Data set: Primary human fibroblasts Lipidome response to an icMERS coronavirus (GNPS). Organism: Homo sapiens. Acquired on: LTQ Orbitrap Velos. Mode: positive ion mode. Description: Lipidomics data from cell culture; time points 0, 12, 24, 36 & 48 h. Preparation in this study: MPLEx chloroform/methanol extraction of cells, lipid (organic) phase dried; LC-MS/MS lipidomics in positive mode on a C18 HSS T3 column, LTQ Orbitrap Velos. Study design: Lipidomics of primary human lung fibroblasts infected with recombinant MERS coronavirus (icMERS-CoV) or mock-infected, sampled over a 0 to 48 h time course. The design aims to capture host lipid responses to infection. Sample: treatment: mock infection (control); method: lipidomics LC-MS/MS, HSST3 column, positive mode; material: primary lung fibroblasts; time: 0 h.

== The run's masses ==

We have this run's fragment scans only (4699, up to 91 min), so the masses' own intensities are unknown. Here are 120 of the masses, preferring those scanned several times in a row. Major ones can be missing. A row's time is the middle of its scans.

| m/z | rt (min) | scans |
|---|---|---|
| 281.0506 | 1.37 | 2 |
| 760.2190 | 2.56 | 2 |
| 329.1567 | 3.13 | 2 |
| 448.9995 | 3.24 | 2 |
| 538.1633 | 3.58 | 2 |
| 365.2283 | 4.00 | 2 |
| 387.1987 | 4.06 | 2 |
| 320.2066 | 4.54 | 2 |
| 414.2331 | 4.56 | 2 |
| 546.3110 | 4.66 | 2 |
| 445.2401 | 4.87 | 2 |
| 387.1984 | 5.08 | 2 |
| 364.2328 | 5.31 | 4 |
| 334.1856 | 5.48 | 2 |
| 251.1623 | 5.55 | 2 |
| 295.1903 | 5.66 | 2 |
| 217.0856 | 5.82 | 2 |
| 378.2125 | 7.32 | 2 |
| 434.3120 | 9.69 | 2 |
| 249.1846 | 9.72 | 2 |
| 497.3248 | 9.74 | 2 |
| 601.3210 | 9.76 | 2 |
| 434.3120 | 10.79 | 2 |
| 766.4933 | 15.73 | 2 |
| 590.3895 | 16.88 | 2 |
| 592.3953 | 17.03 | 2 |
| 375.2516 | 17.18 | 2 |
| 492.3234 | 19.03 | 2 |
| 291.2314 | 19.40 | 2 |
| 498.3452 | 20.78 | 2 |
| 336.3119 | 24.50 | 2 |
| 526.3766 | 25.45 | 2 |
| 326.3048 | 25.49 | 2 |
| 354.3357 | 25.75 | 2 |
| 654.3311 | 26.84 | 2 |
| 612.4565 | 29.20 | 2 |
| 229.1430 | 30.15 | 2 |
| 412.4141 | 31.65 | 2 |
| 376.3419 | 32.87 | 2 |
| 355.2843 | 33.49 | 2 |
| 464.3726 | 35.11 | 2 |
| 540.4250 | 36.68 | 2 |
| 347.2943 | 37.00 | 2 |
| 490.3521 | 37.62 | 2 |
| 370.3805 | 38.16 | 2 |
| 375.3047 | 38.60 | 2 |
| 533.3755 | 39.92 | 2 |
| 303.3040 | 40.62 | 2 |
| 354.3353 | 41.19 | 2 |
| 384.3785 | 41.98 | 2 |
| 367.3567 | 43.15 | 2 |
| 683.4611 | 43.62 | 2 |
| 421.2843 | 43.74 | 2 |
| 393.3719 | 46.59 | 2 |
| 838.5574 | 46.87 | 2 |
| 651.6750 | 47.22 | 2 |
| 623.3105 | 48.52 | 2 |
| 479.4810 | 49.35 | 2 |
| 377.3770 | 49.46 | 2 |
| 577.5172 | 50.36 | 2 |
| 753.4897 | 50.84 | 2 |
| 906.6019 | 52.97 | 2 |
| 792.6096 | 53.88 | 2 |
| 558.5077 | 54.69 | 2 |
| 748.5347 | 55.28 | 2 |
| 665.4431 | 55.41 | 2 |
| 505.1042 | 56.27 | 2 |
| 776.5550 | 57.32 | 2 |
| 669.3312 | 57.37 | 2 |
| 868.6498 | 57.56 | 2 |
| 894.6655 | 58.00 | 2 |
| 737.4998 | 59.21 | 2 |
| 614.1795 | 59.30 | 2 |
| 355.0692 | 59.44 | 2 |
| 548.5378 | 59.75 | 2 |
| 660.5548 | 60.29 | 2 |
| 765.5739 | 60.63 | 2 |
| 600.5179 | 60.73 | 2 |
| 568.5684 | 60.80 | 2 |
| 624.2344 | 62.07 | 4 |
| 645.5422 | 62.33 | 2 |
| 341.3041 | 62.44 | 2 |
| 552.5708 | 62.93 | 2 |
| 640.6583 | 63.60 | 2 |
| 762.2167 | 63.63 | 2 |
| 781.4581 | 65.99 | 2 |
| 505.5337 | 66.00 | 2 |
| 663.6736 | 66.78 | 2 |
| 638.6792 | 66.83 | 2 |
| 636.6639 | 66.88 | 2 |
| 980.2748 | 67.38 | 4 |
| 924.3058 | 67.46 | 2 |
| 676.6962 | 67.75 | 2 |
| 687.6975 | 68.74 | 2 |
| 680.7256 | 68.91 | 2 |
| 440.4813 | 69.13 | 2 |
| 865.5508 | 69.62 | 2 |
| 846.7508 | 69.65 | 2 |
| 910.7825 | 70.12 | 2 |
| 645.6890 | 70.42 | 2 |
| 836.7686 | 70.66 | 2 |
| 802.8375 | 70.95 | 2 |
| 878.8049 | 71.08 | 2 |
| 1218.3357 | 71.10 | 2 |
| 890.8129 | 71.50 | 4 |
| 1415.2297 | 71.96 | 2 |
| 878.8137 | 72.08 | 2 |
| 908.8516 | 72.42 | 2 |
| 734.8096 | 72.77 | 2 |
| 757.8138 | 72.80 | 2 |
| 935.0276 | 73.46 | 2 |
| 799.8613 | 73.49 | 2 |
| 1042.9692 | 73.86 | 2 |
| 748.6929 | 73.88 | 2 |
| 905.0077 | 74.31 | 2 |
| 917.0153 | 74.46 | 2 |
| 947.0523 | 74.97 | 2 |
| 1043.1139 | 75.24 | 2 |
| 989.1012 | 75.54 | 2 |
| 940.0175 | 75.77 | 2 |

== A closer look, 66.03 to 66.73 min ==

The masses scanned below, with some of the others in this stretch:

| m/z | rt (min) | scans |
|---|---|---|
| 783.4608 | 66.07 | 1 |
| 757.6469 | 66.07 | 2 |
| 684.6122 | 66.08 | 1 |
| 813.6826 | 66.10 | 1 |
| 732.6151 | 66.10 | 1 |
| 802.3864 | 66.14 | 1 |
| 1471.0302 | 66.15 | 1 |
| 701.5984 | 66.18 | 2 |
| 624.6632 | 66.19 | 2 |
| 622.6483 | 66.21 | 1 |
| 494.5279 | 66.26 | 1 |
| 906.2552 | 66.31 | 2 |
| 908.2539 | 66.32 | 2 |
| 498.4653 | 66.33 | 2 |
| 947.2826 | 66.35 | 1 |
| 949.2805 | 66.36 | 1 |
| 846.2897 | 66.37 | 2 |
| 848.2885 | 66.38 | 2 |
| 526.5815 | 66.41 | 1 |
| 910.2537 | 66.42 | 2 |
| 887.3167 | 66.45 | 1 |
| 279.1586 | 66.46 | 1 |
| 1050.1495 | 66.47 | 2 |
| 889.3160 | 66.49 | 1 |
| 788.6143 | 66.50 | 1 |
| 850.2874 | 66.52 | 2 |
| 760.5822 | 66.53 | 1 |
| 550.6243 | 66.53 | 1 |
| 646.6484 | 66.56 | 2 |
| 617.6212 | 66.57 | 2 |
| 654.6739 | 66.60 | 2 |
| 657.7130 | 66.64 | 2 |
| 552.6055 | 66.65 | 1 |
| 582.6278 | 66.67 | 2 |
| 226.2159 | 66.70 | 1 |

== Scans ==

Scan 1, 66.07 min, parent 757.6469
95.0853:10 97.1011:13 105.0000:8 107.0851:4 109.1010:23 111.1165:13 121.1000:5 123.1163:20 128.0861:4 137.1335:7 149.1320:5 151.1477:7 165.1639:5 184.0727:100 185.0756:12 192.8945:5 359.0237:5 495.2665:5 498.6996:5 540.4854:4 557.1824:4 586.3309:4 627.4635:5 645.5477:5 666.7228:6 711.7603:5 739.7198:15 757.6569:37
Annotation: Fragments with one fitting formula: 123.1163 C9H15+, 111.1165 C8H15+, 109.1010 C8H13+, 97.1011 C7H13+, 95.0853 C7H11+.

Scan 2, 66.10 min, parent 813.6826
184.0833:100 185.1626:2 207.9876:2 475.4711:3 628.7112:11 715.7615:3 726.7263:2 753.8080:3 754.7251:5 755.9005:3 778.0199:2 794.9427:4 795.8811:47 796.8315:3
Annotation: Likely the lipid SM 42:2;O2 (C47H93N2O6P, [M+H]+). This scan alone may not settle the call. (p = 0.84)

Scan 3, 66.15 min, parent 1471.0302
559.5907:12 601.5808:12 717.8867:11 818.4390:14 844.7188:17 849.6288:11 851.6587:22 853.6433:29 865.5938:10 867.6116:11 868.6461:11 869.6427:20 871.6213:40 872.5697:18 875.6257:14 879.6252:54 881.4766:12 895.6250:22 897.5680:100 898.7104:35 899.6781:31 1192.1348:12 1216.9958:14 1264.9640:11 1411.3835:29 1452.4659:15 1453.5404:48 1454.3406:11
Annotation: Ion formula probably C81H150NO17P2+. This ion alone may not settle the call. Much of the strong signal is not assigned to this ion.

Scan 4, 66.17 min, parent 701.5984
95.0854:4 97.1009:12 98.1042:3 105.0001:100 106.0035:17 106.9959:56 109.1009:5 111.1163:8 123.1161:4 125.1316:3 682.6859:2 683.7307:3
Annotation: Fragments with one fitting formula: 111.1163 C8H15+, 97.1009 C7H13+.

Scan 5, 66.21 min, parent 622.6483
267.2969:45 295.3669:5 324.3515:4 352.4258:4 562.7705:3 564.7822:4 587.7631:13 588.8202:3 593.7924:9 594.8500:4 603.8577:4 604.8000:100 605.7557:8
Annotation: Ion formula probably C41H84NO2+. This scan alone may not settle the call.

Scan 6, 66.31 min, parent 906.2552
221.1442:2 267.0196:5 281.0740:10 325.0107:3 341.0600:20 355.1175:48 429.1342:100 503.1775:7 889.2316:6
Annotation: Likely siloxane background ion. This scan alone may not settle the call. (p = 0.93)

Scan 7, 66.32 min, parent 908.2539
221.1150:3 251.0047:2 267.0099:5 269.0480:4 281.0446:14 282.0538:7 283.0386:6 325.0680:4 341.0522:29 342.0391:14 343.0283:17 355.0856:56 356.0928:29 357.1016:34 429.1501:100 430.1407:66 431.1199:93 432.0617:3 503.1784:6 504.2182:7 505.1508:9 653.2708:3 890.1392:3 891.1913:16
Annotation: Likely siloxane background ion. This scan alone may not settle the call. (p = 0.93)

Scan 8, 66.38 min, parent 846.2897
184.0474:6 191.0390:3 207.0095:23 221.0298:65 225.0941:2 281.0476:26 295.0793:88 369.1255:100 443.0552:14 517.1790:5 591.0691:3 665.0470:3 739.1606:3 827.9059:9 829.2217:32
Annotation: Likely siloxane background ion. This scan alone may not settle the call. (p = 0.93)

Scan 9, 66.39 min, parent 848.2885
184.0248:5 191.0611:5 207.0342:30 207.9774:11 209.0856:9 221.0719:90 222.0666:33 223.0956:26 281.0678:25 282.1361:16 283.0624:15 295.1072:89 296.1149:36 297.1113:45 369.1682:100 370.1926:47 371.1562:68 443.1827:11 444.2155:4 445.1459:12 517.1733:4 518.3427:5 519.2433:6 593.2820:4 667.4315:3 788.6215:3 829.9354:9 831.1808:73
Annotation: Likely siloxane background ion. This scan alone may not settle the call. (p = 0.93)

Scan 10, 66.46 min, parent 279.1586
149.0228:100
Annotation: Ion C16H23O4+, likely [M+H]+ of C16H22O4; structure open. This scan alone may not settle the call. (p = 0.92)

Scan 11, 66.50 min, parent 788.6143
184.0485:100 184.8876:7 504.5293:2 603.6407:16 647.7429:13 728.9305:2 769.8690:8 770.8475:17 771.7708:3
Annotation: Ion formula probably C44H87NO8P+. (p = 0.63)

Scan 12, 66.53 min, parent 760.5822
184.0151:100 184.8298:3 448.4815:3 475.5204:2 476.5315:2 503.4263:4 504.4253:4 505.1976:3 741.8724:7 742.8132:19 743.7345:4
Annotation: Ion formula probably C42H83NO8P+. (p = 0.80) Class: Glycerophospholipids.

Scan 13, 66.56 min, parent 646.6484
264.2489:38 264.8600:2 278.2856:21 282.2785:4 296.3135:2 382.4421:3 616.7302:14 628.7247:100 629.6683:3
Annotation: Ion formula probably C43H84NO2+. Much of the strong signal is not assigned to this ion.

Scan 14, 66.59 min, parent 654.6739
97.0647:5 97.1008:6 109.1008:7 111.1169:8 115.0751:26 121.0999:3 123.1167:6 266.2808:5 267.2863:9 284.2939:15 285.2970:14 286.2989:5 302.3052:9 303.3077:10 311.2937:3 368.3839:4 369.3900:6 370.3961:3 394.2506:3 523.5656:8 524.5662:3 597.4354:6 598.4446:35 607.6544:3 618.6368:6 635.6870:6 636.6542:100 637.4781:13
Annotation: Ion formula probably C42H88NO3+.

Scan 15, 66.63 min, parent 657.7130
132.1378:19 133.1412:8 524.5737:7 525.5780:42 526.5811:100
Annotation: Likely inorganic or metal-containing ion. (p = 0.80)

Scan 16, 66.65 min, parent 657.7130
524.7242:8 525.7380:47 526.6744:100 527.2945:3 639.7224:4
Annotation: Likely inorganic or metal-containing ion. This scan alone may not settle the call. (p = 0.78)

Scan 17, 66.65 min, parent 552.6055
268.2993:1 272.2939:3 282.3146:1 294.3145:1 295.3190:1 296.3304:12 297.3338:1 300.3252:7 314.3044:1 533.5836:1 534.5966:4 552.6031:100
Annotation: Losses from the precursor: H2O to 534.5966. Ion formula probably C37H78NO+. This spectrum alone may not be enough to confirm it. (p = 0.54)

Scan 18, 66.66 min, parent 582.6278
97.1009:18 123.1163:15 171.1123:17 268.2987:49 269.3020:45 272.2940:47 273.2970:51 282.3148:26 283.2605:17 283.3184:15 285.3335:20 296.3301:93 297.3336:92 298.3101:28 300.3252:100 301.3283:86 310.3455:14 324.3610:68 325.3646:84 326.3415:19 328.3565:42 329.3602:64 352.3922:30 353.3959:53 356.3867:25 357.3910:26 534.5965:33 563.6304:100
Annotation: Fragments with one fitting formula: 123.1163 C9H15+, 97.1009 C7H13+.

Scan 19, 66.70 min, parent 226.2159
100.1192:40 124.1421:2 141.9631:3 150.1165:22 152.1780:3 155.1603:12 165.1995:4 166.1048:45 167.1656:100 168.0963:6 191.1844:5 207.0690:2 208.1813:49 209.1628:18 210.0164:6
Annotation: Ion formula probably C14H28NO+. (p = 0.61)

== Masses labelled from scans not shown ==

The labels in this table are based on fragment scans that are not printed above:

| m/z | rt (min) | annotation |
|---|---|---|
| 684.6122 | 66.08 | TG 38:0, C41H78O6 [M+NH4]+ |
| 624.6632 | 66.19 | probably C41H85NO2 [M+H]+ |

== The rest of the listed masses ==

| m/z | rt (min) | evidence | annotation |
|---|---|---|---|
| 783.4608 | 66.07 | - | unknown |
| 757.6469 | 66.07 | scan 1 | unknown |
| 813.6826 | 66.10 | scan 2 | likely SM 42:2;O2, C47H93N2O6P [M+H]+ |
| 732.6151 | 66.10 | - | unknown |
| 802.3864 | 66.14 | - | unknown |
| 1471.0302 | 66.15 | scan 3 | tentatively C81H150NO17P2+ (the spectrum may be mixed) |
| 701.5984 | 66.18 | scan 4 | unknown |
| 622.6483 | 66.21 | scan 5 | tentatively C41H84NO2+ |
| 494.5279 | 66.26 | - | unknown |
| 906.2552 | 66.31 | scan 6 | probably a siloxane background ion |
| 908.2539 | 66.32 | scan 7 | probably a siloxane background ion |
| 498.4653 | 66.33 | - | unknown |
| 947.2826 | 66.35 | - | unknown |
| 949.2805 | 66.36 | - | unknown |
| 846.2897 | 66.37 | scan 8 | probably a siloxane background ion |
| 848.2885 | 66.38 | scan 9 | probably a siloxane background ion |
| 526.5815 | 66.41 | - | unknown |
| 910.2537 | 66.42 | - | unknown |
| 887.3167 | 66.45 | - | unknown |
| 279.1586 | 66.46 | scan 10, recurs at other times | probably C16H22O4 [M+H]+ (perhaps background, or a peak's tail) |
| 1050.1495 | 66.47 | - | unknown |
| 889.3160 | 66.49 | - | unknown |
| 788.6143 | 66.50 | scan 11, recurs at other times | tentatively C44H87NO8P+ (perhaps background, or a peak's tail) |
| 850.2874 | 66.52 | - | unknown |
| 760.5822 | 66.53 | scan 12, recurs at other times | tentatively C42H83NO8P+ (perhaps background, or a peak's tail) |
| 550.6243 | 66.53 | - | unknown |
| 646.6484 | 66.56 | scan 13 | tentatively C43H84NO2+ (the spectrum may be mixed) |
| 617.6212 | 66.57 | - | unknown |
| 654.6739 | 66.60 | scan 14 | tentatively C42H88NO3+ |
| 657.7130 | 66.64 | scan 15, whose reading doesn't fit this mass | unknown |
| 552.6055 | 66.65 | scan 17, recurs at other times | tentatively C37H78NO+ (perhaps background, or a peak's tail) |
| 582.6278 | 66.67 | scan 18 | unknown |
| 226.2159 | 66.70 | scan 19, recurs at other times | tentatively C14H28NO+ (perhaps background, or a peak's tail) |